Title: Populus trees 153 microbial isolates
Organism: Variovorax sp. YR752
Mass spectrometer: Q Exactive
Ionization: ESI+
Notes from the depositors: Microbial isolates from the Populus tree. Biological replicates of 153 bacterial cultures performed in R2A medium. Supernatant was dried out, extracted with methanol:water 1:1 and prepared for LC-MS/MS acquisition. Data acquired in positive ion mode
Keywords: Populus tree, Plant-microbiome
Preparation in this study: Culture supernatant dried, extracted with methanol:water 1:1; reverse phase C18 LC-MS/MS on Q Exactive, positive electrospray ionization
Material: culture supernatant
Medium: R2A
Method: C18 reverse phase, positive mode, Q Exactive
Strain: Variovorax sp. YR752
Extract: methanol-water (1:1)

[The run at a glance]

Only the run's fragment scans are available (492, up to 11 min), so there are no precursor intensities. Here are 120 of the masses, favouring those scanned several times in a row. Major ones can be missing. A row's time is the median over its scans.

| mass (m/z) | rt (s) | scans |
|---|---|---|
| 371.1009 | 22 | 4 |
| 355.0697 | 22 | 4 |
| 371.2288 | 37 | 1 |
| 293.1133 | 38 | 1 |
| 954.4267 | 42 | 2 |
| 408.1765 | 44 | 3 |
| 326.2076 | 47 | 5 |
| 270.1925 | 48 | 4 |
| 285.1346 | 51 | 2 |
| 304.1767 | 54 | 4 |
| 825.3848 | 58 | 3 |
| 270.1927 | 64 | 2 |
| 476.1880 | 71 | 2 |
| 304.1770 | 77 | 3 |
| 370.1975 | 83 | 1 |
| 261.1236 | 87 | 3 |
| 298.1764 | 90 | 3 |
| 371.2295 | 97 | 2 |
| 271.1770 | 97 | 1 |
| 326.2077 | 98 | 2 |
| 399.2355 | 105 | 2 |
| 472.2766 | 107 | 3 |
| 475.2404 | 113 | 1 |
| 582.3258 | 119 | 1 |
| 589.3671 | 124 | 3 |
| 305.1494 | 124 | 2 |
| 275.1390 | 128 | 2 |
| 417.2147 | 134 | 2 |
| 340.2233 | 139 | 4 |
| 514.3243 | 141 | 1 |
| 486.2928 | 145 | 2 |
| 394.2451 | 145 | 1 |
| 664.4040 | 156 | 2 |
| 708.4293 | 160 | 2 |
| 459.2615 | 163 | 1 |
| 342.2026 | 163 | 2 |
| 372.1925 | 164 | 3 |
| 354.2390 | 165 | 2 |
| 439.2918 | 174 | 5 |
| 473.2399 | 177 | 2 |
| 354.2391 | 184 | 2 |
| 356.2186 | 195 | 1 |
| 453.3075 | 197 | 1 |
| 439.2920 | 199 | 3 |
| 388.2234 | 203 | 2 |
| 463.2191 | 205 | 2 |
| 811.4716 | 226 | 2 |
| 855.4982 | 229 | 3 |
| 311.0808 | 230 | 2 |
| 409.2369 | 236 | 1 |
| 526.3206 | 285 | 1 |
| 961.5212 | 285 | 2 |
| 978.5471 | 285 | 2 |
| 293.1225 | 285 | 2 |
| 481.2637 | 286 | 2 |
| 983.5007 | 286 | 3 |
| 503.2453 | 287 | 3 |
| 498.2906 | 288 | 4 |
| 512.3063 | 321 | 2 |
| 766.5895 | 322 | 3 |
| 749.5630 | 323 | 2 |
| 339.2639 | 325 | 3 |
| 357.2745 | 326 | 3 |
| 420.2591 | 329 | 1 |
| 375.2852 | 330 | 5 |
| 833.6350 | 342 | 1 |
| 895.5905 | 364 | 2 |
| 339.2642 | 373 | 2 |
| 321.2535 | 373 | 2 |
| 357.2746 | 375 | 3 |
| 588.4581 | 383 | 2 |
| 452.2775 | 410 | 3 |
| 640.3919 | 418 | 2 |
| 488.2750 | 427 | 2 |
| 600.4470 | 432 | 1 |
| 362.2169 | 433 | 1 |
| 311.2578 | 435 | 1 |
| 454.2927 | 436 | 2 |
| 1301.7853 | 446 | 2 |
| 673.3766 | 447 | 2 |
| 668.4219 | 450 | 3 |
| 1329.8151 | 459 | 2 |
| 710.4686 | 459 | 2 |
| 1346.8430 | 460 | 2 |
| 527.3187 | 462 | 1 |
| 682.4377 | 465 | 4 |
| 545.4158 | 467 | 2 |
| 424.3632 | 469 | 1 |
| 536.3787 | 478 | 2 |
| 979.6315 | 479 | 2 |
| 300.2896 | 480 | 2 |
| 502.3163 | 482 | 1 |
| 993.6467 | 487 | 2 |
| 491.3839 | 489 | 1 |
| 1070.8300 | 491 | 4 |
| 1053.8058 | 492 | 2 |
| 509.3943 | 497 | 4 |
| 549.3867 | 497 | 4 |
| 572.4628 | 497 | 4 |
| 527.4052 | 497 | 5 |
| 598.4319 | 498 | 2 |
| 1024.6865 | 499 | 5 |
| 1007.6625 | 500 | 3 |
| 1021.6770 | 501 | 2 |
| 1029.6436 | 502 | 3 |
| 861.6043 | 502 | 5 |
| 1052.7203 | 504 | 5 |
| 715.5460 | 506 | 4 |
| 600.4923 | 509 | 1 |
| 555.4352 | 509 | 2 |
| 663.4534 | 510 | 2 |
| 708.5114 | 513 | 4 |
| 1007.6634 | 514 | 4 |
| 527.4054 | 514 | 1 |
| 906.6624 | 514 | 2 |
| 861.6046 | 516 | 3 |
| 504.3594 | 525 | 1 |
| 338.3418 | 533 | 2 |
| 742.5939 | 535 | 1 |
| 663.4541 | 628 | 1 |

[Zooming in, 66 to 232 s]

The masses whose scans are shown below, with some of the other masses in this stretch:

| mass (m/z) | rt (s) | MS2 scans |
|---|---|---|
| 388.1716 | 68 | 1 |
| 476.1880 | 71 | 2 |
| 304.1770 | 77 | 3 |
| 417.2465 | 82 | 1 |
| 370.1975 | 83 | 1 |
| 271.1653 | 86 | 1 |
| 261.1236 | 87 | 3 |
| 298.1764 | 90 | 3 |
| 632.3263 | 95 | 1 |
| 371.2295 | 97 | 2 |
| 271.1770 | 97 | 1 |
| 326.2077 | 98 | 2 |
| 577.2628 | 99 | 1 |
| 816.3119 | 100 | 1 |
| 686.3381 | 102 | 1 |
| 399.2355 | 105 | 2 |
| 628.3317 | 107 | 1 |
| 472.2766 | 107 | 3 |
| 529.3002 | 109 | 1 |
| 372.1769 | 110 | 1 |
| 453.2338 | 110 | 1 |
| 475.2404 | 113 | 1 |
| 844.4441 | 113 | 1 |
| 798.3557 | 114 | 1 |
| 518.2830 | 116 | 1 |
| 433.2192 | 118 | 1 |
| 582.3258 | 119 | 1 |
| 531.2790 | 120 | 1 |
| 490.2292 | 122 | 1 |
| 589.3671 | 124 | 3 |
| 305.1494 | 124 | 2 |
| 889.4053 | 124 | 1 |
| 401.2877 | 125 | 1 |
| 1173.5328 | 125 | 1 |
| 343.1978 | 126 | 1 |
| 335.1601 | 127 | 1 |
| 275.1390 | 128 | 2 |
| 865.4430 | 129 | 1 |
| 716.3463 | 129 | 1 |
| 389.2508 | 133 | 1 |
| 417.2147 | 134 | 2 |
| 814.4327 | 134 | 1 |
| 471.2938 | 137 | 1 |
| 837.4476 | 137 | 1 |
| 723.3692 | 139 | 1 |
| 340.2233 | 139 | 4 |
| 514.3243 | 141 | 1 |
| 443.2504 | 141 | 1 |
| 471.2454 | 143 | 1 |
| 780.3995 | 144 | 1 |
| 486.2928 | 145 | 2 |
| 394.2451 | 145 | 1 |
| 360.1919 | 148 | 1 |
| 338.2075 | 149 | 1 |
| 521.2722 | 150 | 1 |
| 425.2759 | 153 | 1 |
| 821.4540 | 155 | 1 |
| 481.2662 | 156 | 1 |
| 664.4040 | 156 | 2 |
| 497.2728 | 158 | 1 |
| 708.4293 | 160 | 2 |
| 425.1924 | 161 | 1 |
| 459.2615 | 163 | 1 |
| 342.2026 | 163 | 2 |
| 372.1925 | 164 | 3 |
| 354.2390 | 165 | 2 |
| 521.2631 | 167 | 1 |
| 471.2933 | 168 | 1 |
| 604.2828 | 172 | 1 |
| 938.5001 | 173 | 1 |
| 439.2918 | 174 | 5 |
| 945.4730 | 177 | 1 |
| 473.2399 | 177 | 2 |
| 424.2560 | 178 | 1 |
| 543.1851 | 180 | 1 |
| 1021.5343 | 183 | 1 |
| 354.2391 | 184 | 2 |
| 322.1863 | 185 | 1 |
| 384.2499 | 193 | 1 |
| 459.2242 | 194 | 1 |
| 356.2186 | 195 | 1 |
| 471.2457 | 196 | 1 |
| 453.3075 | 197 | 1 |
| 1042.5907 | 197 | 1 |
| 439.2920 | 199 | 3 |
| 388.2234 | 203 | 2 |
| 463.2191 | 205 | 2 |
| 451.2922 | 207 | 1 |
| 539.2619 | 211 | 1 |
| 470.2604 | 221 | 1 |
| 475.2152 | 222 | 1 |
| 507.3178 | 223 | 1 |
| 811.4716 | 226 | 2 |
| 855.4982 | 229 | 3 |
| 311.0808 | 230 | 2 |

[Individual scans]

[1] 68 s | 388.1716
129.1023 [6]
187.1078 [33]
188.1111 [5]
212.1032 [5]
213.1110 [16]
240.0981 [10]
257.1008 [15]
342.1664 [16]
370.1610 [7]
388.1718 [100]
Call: Mass differences fit H2O to 370.1610, CH2O2 to 342.1664. Fragments with one fitting formula: 129.1023 C6H13N2O+. Candidate ion formulas, none certain: C16H26N3O8+, score 0.85. Top candidate: [M+H]+ of C16H25N3O8. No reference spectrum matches.

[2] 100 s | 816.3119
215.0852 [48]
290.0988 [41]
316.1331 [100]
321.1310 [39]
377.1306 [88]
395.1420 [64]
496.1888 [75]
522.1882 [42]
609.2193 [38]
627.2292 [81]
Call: No confident formula. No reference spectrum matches.

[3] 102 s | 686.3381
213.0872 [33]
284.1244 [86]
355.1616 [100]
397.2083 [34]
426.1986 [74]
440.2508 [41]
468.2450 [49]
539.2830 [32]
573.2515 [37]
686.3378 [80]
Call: No confident formula. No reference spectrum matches.

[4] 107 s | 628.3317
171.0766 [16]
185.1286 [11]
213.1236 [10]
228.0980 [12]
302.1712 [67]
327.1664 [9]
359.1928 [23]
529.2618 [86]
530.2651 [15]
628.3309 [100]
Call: Ion formula probably C27H46N7O10+.

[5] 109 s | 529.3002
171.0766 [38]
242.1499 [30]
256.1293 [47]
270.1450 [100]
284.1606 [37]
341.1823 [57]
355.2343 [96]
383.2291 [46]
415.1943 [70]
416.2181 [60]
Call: Ion formula probably C23H41N6O8+. This ion alone may not settle the call.

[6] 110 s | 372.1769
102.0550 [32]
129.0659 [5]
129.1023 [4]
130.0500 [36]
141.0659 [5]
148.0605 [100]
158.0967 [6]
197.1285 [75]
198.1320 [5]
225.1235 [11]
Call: C16H26N3O7+; most likely C16H25N3O7 as [M+H]+. No structure assigned. Class: Polypeptides.
Candidates, with the chance of each: 15% CC(C)CC(NC(=O)C1CCC(=O)N1)C(=O)NC(CCC(=O)O)C(=O)O as [M+H]+ (in silico); 10% Glu-Leu-Glu, CC(C)CC(NC(=O)C(N)CCC(=O)O)C(=O)NC(CCC(=O)O)C(=O)O as [M+H-H2O]+; 75% not listed

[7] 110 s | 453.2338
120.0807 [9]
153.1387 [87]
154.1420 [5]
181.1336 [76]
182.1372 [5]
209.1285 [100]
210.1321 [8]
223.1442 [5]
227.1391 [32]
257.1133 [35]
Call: C21H33N4O7+; most likely C21H32N4O7 as [M+H]+. No structure assigned.

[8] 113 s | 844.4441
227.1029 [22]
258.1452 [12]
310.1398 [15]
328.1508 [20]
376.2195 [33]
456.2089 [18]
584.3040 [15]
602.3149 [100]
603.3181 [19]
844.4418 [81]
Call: Ion formula probably C36H62N9O14+.

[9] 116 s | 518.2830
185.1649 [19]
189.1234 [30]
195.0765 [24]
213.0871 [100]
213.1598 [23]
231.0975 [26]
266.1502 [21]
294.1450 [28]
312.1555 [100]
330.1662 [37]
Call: C22H40N5O9+; most likely C22H39N5O9 as [M+H]+. No structure assigned. This scan alone may not settle the call.

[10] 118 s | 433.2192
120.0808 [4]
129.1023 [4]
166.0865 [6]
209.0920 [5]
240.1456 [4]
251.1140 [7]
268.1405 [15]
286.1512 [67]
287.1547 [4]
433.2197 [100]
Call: C20H29N6O5+; most likely C20H28N6O5 as [M+H]+. No structure assigned. Class: Polypeptides.

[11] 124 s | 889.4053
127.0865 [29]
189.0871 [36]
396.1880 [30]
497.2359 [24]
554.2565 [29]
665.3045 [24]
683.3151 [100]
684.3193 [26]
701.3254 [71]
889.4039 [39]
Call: Fragments with one fitting formula: 127.0865 C6H11N2O+. No confident formula. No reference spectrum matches.

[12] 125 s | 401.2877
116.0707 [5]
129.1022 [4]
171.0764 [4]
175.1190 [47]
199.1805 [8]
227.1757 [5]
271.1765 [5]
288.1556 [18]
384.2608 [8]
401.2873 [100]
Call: Mass differences fit NH3 to 384.2608. Likely IIR, CCC(C)C(N)C(=O)NC(C(=O)NC(CCCN=C(N)N)C(=O)O)C(C)CC or a close isomer (C18H36N6O4, [M+H]+). Class: Polypeptides.

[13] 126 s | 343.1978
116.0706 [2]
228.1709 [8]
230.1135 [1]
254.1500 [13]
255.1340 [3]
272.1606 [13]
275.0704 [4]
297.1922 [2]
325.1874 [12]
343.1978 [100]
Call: Ion formula probably C15H27N4O5+.

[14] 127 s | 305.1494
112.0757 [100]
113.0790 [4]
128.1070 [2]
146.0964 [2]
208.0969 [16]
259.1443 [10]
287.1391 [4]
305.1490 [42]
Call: C16H21N2O4+; most likely C16H20N2O4 as [M+H]+. No structure assigned. Class: Carboxylic acids and derivatives.
Candidates for C16H20N2O4 [M+H]+, with the chance of each: 23% CC(=O)N1CCCC1C(=O)NC(Cc1ccccc1)C(=O)O; 4% CC(=O)NC(Cc1ccccc1)C(=O)N1CCCC1C(=O)O; 73% not listed

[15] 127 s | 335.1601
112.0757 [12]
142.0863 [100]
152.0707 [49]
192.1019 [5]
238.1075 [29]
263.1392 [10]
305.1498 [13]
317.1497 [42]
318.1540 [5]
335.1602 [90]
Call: C17H23N2O5+; most likely C17H22N2O5 as [M+H]+. No structure assigned. Class: Carboxylic acids and derivatives.

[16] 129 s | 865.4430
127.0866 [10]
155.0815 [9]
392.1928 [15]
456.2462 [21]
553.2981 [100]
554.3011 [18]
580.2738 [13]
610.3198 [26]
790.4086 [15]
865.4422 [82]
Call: Ion formula probably C38H61N10O13+.

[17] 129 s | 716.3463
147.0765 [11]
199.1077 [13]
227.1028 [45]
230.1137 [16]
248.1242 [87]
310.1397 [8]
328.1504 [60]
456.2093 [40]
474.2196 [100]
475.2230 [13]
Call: Ion formula probably C30H50N7O13+.

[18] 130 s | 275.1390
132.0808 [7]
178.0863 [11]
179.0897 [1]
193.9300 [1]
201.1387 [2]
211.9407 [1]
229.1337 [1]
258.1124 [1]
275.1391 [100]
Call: C15H19N2O3+; most likely C15H18N2O3 as [M+H]+. No structure assigned.
Candidates for C15H18N2O3 [M+H]+, with the chance of each: 16% O=C(O)C1Cc2ccccc2CN1C(=O)C1CCCN1; 5% O=C(O)C1c2ccccc2CCN1C(=O)C1CCCN1; 3% O=C(O)C1CCCN1C(=O)C1Cc2ccccc2CN1; 76% not listed

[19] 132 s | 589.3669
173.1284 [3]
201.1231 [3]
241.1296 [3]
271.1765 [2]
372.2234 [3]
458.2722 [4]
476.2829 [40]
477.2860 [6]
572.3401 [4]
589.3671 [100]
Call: C25H49N8O8+; most likely C25H48N8O8 as [M+H]+. No structure assigned.

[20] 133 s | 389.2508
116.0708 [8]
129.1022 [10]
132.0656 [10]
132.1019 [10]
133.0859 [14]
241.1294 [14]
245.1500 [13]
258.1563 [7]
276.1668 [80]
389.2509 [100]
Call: Ion formula probably C16H33N6O5+.

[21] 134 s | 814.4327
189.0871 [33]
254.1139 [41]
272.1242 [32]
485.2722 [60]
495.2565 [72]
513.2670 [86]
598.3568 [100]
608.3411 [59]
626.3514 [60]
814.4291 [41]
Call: No confident formula. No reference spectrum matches.

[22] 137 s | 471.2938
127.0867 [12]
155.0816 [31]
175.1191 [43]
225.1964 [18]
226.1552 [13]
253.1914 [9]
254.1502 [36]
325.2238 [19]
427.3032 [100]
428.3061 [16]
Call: Mass differences fit CO2 to 427.3032. Fragments with one fitting formula: 155.0816 C7H11N2O2+, 127.0867 C6H11N2O+. No confident formula. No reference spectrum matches.

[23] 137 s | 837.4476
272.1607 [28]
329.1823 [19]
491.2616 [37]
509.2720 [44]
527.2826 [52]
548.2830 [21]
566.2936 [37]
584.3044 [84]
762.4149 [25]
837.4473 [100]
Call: Mass differences fit C2H5NO2 to 762.4149. No confident formula. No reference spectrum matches.

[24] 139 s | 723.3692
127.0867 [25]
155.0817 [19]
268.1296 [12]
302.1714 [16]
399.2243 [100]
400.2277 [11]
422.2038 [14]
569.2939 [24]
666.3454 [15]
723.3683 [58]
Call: Fragments with one fitting formula: 155.0817 C7H11N2O2+, 127.0867 C6H11N2O+. No confident formula. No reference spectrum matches.

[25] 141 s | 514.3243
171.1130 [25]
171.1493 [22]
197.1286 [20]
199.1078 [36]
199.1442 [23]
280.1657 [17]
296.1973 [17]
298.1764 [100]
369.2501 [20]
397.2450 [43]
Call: C24H44N5O7+; most likely C24H43N5O7 as [M+H]+. No structure assigned. Class: Polypeptides.
Candidates for C24H43N5O7 [M+H]+, with the chance of each: 11% CC(C)C(NC(=O)C(NC(=O)C(NC(=O)C1CCCN1C(=O)C(N)C(C)O)C(C)C)C(C)C)C(=O)O (in silico); 89% not listed

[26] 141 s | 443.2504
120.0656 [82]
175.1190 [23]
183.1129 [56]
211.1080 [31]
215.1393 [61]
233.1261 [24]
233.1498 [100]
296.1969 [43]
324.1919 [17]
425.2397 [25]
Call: C20H35N4O7+; most likely C20H34N4O7 as [M+H]+. No structure assigned.

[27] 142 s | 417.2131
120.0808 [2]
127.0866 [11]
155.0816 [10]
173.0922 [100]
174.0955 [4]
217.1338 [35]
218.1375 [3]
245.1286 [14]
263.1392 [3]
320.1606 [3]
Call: [M+H]+ of C21H28N4O5; a weak lead is O=C(O)CNC(=O)C1CCCN1C(=O)C(Cc1ccccc1)NC(=O)C1CCCN1 or something close to it.

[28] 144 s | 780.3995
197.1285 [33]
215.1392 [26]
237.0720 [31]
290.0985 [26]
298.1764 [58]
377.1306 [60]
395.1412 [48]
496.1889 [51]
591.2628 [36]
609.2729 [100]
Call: No confident formula. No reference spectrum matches.

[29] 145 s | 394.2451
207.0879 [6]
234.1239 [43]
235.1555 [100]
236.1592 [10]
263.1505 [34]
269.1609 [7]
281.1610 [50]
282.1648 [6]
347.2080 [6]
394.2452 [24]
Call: No confident formula. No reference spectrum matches.

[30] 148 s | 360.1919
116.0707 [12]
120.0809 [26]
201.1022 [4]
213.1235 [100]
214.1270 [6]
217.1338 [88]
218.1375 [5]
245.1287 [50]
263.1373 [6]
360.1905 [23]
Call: Likely Phe-Pro-Pro, NC(Cc1ccccc1)C(=O)N1CCCC1C(=O)N1CCCC1C(=O)O or a close isomer (C19H25N3O4, [M+H]+). Class: Polypeptides.

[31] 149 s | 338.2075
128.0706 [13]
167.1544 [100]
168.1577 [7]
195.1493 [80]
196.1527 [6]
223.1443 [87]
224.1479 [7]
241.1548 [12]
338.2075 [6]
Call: C17H28N3O4+; most likely C17H27N3O4 as [M+H]+. No structure assigned. Class: Carboxylic acids and derivatives.

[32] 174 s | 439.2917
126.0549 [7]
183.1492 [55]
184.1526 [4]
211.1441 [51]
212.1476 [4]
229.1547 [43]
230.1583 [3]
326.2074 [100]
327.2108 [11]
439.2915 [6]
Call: C22H39N4O5+; most likely C22H38N4O5 as [M+H]+. No structure assigned. Class: Polypeptides.
Candidates for C22H38N4O5 [M+H]+, with the chance of each: 9% CC(C)CC(N)C(=O)N1CCCC1C(=O)N1CCCC1C(=O)NC(CC(C)C)C(=O)O; 7% CCC(C)C(N)C(=O)N1CCCC1C(=O)N1CCCC1C(=O)NC(CC(C)C)C(=O)O (in silico); 4% CCC(C)C(NC(=O)C1CCCN1C(=O)C1CCCN1C(=O)C(N)CC(C)C)C(=O)O (in silico); 4% CCC(C)C(N)C(=O)N1CCCC1C(=O)N1CCCC1C(=O)NC(C(=O)O)C(C)CC (in silico); 76% not listed

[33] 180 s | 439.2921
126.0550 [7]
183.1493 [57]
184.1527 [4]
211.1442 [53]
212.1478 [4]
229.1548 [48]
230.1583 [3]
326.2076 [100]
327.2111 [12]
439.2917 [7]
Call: C22H39N4O5+; most likely C22H38N4O5 as [M+H]+. No structure assigned. Class: Polypeptides.
Candidates for C22H38N4O5 [M+H]+, with the chance of each: 9% CC(C)CC(N)C(=O)N1CCCC1C(=O)N1CCCC1C(=O)NC(CC(C)C)C(=O)O; 7% CCC(C)C(N)C(=O)N1CCCC1C(=O)N1CCCC1C(=O)NC(CC(C)C)C(=O)O (in silico); 4% CCC(C)C(NC(=O)C1CCCN1C(=O)C1CCCN1C(=O)C(N)CC(C)C)C(=O)O (in silico); 4% CCC(C)C(N)C(=O)N1CCCC1C(=O)N1CCCC1C(=O)NC(C(=O)O)C(C)CC (in silico); 76% not listed

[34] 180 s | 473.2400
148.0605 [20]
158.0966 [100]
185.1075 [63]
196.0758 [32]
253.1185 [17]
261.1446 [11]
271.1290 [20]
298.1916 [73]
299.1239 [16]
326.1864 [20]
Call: C24H33N4O6+; most likely C24H32N4O6 as [M+H]+. No structure assigned.

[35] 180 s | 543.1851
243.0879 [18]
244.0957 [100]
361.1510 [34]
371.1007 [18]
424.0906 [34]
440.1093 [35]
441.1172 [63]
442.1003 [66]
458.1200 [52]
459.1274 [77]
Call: No confident formula. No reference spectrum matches.

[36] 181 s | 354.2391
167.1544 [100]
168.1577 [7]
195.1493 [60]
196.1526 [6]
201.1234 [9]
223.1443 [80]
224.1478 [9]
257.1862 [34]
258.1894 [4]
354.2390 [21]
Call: C18H32N3O4+; most likely C18H31N3O4 as [M+H]+. No structure assigned. Class: Carboxylic acids and derivatives.

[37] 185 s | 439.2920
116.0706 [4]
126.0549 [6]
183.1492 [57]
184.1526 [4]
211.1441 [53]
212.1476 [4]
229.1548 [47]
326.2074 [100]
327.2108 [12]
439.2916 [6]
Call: C22H39N4O5+; most likely C22H38N4O5 as [M+H]+. No structure assigned. Class: Polypeptides.
Candidates for C22H38N4O5 [M+H]+, with the chance of each: 9% CC(C)CC(N)C(=O)N1CCCC1C(=O)N1CCCC1C(=O)NC(CC(C)C)C(=O)O; 7% CCC(C)C(N)C(=O)N1CCCC1C(=O)N1CCCC1C(=O)NC(CC(C)C)C(=O)O (in silico); 4% CCC(C)C(NC(=O)C1CCCN1C(=O)C1CCCN1C(=O)C(N)CC(C)C)C(=O)O (in silico); 4% CCC(C)C(N)C(=O)N1CCCC1C(=O)N1CCCC1C(=O)NC(C(=O)O)C(C)CC (in silico); 76% not listed

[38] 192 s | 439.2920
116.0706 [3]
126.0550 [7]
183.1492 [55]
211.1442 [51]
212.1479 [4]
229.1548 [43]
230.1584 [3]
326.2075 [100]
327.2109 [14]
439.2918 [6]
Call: C22H39N4O5+; most likely C22H38N4O5 as [M+H]+. No structure assigned. Class: Polypeptides.
Candidates for C22H38N4O5 [M+H]+, with the chance of each: 9% CC(C)CC(N)C(=O)N1CCCC1C(=O)N1CCCC1C(=O)NC(CC(C)C)C(=O)O; 7% CCC(C)C(N)C(=O)N1CCCC1C(=O)N1CCCC1C(=O)NC(CC(C)C)C(=O)O (in silico); 4% CCC(C)C(NC(=O)C1CCCN1C(=O)C1CCCN1C(=O)C(N)CC(C)C)C(=O)O (in silico); 4% CCC(C)C(N)C(=O)N1CCCC1C(=O)N1CCCC1C(=O)NC(C(=O)O)C(C)CC (in silico); 76% not listed

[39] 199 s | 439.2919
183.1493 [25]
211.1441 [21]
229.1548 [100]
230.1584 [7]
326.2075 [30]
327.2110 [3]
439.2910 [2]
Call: C22H39N4O5+; most likely C22H38N4O5 as [M+H]+. No structure assigned. Class: Polypeptides.
Candidates for C22H38N4O5 [M+H]+, with the chance of each: 13% CC(C)CC(N)C(=O)N1CCCC1C(=O)N1CCCC1C(=O)NC(CC(C)C)C(=O)O; 6% CCC(C)C(N)C(=O)N1CCCC1C(=O)N1CCCC1C(=O)NC(CC(C)C)C(=O)O (in silico); 5% CCC(C)C(N)C(=O)N1CCCC1C(=O)N1CCCC1C(=O)NC(C(=O)O)C(C)CC (in silico); 4% CCC(C)C(NC(=O)C1CCCN1C(=O)C1CCCN1C(=O)C(N)CC(C)C)C(=O)O (in silico); 72% not listed

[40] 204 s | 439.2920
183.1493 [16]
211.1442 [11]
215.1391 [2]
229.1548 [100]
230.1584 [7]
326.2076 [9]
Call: C22H39N4O5+; most likely C22H38N4O5 as [M+H]+. No structure assigned. Class: Polypeptides.
Candidates for C22H38N4O5 [M+H]+, with the chance of each: 13% CC(C)CC(N)C(=O)N1CCCC1C(=O)N1CCCC1C(=O)NC(CC(C)C)C(=O)O; 6% CCC(C)C(N)C(=O)N1CCCC1C(=O)N1CCCC1C(=O)NC(CC(C)C)C(=O)O (in silico); 5% CCC(C)C(N)C(=O)N1CCCC1C(=O)N1CCCC1C(=O)NC(C(=O)O)C(C)CC (in silico); 4% CCC(C)C(NC(=O)C1CCCN1C(=O)C1CCCN1C(=O)C(N)CC(C)C)C(=O)O (in silico); 72% not listed

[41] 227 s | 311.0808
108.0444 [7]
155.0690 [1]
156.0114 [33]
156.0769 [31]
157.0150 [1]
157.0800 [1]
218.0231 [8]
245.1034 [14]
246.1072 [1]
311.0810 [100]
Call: [M+H]+ of Sulfadimethoxine (C12H14N4O4S); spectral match. COc1cc(NS(=O)(=O)c2ccc(N)cc2)nc(OC)n1. Belongs to Benzenoids / Benzene and substituted derivatives.

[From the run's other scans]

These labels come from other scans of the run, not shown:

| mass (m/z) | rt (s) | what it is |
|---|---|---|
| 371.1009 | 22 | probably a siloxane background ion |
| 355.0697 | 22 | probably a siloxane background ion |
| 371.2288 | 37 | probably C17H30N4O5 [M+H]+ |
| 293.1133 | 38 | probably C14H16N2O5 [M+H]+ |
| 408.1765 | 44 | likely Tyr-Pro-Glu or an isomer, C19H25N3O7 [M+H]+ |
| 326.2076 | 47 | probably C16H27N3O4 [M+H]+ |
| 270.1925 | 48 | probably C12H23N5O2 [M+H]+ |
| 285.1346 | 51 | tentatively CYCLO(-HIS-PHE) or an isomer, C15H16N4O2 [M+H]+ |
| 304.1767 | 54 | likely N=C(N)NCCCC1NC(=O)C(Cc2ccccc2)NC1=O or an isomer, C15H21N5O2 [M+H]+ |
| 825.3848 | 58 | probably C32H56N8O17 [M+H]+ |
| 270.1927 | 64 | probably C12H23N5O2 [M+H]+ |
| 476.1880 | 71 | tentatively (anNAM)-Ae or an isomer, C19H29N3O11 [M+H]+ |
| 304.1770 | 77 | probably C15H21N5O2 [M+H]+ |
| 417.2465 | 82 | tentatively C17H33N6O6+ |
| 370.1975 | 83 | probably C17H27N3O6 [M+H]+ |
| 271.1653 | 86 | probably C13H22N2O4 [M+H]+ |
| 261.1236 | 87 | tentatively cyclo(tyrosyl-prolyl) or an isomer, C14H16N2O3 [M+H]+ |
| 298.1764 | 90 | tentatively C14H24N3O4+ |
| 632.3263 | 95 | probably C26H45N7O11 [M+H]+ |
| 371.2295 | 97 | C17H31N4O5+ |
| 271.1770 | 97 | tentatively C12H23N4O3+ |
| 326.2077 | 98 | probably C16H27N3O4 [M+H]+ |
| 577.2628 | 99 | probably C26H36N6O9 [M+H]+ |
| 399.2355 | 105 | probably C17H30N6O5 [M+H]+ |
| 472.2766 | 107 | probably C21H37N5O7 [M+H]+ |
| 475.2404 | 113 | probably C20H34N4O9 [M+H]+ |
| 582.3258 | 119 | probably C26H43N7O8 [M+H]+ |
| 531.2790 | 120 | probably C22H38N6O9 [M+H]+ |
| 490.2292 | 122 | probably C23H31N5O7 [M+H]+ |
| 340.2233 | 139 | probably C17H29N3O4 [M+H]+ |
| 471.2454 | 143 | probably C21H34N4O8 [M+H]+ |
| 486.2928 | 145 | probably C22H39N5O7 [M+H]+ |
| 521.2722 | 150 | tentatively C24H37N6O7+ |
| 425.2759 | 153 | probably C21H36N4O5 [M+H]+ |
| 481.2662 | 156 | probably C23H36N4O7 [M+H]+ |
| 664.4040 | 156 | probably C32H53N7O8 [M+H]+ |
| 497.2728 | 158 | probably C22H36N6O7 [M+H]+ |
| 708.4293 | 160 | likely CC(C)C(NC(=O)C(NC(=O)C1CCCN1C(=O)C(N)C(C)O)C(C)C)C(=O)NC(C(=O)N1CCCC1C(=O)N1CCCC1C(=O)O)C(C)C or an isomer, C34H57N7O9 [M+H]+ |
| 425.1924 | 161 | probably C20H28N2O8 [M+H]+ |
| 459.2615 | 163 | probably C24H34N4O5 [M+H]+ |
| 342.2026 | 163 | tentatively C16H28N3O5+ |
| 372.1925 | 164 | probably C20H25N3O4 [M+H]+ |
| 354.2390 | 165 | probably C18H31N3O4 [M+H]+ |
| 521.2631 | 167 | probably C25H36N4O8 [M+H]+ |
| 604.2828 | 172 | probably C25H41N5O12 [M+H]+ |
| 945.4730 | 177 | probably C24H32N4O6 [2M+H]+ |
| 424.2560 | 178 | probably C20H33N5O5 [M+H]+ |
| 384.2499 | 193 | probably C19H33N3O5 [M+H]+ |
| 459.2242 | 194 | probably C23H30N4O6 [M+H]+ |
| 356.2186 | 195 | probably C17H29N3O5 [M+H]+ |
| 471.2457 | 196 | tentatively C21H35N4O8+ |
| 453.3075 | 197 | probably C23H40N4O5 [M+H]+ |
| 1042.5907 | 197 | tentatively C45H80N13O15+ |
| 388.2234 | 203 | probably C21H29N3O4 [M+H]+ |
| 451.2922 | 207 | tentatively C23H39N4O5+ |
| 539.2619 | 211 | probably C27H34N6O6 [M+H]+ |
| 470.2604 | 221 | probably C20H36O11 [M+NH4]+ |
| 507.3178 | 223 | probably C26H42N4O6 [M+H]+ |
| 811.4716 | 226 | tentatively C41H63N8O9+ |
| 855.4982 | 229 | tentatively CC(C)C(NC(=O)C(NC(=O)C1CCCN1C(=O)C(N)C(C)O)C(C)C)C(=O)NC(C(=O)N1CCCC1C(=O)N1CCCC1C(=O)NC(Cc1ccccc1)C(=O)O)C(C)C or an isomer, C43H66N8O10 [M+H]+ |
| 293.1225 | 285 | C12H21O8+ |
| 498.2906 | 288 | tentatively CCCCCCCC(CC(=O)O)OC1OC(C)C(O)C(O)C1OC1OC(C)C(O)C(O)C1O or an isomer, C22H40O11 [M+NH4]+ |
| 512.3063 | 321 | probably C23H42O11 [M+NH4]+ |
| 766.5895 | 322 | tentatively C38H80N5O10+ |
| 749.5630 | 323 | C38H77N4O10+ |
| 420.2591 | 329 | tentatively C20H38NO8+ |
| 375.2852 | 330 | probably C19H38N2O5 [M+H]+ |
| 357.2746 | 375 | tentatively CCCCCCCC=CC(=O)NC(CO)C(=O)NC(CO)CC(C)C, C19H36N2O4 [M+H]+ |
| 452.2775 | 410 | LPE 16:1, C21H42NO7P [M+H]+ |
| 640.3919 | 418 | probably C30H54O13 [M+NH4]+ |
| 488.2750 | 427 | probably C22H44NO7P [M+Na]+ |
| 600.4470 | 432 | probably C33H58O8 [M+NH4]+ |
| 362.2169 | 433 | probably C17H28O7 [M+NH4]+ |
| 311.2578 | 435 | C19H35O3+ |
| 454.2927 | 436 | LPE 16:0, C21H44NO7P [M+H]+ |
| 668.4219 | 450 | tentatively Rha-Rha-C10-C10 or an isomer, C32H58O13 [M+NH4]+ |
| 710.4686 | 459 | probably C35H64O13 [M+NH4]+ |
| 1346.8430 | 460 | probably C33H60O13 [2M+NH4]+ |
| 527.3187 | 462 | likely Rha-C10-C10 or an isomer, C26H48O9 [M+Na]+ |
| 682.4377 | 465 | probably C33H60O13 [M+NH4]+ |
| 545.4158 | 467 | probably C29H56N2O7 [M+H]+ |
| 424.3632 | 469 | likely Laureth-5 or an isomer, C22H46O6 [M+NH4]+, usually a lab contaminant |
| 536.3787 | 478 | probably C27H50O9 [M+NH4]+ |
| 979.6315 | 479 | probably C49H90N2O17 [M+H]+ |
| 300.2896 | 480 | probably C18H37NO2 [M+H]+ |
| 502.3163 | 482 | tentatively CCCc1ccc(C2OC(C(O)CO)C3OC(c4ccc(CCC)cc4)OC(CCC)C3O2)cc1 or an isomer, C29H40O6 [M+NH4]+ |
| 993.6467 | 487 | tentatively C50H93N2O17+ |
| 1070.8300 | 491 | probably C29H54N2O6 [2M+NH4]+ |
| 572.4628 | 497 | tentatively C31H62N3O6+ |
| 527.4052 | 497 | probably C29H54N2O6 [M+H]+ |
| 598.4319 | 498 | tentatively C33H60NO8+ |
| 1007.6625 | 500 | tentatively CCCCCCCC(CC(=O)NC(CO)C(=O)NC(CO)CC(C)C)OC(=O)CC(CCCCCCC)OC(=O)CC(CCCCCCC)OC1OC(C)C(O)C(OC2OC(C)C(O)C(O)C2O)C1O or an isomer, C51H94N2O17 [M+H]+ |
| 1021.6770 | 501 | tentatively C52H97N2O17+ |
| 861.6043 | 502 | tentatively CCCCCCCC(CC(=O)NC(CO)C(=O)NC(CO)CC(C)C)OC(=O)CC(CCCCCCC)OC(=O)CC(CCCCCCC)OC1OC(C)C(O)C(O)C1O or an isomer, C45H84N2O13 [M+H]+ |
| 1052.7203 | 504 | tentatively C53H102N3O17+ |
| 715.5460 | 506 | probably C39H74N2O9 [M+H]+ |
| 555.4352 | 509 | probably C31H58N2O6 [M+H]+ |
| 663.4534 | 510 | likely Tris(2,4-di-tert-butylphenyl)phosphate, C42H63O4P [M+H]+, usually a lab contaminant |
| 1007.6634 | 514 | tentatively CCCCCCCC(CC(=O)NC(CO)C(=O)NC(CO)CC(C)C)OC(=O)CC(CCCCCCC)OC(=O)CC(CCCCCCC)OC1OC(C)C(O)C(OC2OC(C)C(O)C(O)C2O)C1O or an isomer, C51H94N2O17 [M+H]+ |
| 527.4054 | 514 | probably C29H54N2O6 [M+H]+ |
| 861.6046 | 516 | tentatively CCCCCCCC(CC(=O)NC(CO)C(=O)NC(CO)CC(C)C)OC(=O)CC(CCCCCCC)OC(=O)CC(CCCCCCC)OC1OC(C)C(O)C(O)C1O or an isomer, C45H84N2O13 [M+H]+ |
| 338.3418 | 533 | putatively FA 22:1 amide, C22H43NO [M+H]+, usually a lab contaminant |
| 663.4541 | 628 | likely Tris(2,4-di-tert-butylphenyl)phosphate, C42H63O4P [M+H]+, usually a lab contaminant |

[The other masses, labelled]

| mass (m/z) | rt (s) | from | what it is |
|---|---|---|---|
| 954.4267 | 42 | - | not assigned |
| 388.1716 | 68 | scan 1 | not assigned |
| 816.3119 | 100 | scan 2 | not assigned |
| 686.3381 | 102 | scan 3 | not assigned |
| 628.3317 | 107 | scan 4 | tentatively C27H46N7O10+ |
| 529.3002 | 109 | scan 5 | tentatively C23H41N6O8+ |
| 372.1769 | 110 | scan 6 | probably C16H25N3O7 [M+H]+ |
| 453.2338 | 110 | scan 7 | probably C21H32N4O7 [M+H]+ |
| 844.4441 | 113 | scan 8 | tentatively C36H62N9O14+ |
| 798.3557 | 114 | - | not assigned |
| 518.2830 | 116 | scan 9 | probably C22H39N5O9 [M+H]+ |
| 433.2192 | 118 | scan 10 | probably C20H28N6O5 [M+H]+ |
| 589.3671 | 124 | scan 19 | probably C25H48N8O8 [M+H]+ |
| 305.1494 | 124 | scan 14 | probably C16H20N2O4 [M+H]+ |
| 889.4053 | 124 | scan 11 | not assigned |
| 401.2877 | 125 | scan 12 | likely IIR or an isomer, C18H36N6O4 [M+H]+ |
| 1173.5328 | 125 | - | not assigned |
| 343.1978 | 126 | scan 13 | tentatively C15H27N4O5+ |
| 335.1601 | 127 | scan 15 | probably C17H22N2O5 [M+H]+ |
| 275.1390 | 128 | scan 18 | probably C15H18N2O3 [M+H]+ |
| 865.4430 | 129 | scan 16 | tentatively C38H61N10O13+ |
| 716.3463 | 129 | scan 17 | tentatively C30H50N7O13+ |
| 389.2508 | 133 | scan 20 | tentatively C16H33N6O5+ |
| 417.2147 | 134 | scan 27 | tentatively O=C(O)CNC(=O)C1CCCN1C(=O)C(Cc1ccccc1)NC(=O)C1CCCN1 or an isomer, C21H28N4O5 [M+H]+ |
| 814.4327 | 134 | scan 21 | not assigned |
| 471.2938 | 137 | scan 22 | not assigned |
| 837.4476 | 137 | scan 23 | not assigned |
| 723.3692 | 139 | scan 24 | not assigned |
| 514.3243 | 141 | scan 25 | probably C24H43N5O7 [M+H]+ |
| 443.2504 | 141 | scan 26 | probably C20H34N4O7 [M+H]+ |
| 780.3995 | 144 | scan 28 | not assigned |
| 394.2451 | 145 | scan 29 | not assigned |
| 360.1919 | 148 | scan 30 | likely Phe-Pro-Pro or an isomer, C19H25N3O4 [M+H]+ |
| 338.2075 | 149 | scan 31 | probably C17H27N3O4 [M+H]+ |
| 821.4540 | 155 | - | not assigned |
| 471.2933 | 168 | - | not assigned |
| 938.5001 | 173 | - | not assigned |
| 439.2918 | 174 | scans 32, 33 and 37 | probably C22H38N4O5 [M+H]+ |
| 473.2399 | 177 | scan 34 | probably C24H32N4O6 [M+H]+ |
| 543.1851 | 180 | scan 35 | not assigned |
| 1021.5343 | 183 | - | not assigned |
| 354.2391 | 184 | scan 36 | probably C18H31N3O4 [M+H]+ |
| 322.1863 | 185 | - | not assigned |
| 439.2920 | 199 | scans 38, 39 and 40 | probably C22H38N4O5 [M+H]+ |
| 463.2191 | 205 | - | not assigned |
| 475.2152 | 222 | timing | probably [M+Na]+ of the molecule that gives 470.2604 (C20H36O11) |
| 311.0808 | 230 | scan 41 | putatively Sulfadimethoxine, C12H14N4O4S [M+H]+, often an added standard |
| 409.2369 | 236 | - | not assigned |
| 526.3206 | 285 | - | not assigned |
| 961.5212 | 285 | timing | probably [2M+H]+ of the molecule that gives 498.2906 (C22H40O11) |
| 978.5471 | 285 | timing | probably [2M+NH4]+ of the molecule that gives 498.2906 (C22H40O11) |
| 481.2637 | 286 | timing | probably [M+H]+ of the molecule that gives 498.2906 (C22H40O11) |
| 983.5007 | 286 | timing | probably [2M+Na]+ of the molecule that gives 498.2906 (C22H40O11) |
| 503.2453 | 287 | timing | probably [M+Na]+ of the molecule that gives 498.2906 (C22H40O11) |
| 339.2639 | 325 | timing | probably [M+H-2H2O]+ of the molecule that gives 375.2852 (C19H38N2O5) |
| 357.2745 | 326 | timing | probably [M+H-H2O]+ of the molecule that gives 375.2852 (C19H38N2O5) |
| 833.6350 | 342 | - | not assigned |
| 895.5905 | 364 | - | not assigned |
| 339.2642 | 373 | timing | probably [M+H-H2O]+ of the molecule that gives 357.2746 (tentatively CCCCCCCC=CC(=O)NC(CO)C(=O)NC(CO)CC(C)C) |
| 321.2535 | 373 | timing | probably [M+H-2H2O]+ of the molecule that gives 357.2746 (tentatively CCCCCCCC=CC(=O)NC(CO)C(=O)NC(CO)CC(C)C) |
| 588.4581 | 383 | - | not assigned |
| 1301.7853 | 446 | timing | probably [2M+H]+ of the molecule that gives 668.4219 (tentatively Rha-Rha-C10-C10 or an isomer) |
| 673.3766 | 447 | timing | probably [M+Na]+ of the molecule that gives 668.4219 (tentatively Rha-Rha-C10-C10 or an isomer) |
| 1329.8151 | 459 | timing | probably [2M+H]+ of the molecule that gives 1346.8430 (C33H60O13) |
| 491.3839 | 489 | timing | probably [M+H-2H2O]+ of the molecule that gives 1070.8300 (C29H54N2O6) |
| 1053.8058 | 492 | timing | probably [2M+H]+ of the molecule that gives 527.4052 (C29H54N2O6) |
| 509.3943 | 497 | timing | probably [M+H-H2O]+ of the molecule that gives 527.4052 (C29H54N2O6) |
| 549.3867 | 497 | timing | probably [M+Na]+ of the molecule that gives 527.4052 (C29H54N2O6) |
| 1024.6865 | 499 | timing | probably [M+NH4]+ of the molecule that gives 1007.6625 (C51H94N2O17) |
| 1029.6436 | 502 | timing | probably [M+Na]+ of the molecule that gives 1007.6625 (C51H94N2O17) |
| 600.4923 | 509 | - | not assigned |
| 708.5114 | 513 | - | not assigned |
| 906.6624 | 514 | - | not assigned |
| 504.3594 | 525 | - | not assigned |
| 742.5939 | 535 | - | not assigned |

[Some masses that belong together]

- At 221 s, 2 masses probably come from one molecule, C20H36O11: 470.2604 [M+NH4]+ and 475.2152 [M+Na]+.
- At 288 s, 6 masses probably come from one molecule, tentatively CCCCCCCC(CC(=O)O)OC1OC(C)C(O)C(O)C1OC1OC(C)C(O)C(O)C1O or an isomer (C22H40O11): 498.2906 [M+NH4]+, 481.2637 [M+H]+, 503.2453 [M+Na]+, 961.5212 [2M+H]+, 983.5007 [2M+Na]+ and 978.5471 [2M+NH4]+.
- At 330 s, 3 masses probably come from one molecule, C19H38N2O5: 375.2852 [M+H]+, 357.2745 [M+H-H2O]+ and 339.2639 [M+H-2H2O]+.
- At 375 s, 3 masses probably come from one molecule, tentatively CCCCCCCC=CC(=O)NC(CO)C(=O)NC(CO)CC(C)C (C19H36N2O4): 357.2746 [M+H]+, 339.2642 [M+H-H2O]+ and 321.2535 [M+H-2H2O]+.
- At 450 s, 3 masses probably come from one molecule, tentatively Rha-Rha-C10-C10 or an isomer (C32H58O13): 668.4219 [M+NH4]+, 673.3766 [M+Na]+ and 1301.7853 [2M+H]+.
- At 460 s, 2 masses probably come from one molecule, C33H60O13: 1346.8430 [2M+NH4]+ and 1329.8151 [2M+H]+.
- At 491 s, 2 masses probably come from one molecule, C29H54N2O6: 1070.8300 [2M+NH4]+ and 491.3839 [M+H-2H2O]+.
- At 497 s, 4 masses probably come from one molecule, C29H54N2O6: 527.4052 [M+H]+, 549.3867 [M+Na]+, 509.3943 [M+H-H2O]+ and 1053.8058 [2M+H]+.
- At 500 s, 3 masses probably come from one molecule, tentatively CCCCCCCC(CC(=O)NC(CO)C(=O)NC(CO)CC(C)C)OC(=O)CC(CCCCCCC)OC(=O)CC(CCCCCCC)OC1OC(C)C(O)C(OC2OC(C)C(O)C(O)C2O)C1O or an isomer (C51H94N2O17): 1007.6625 [M+H]+, 1029.6436 [M+Na]+ and 1024.6865 [M+NH4]+.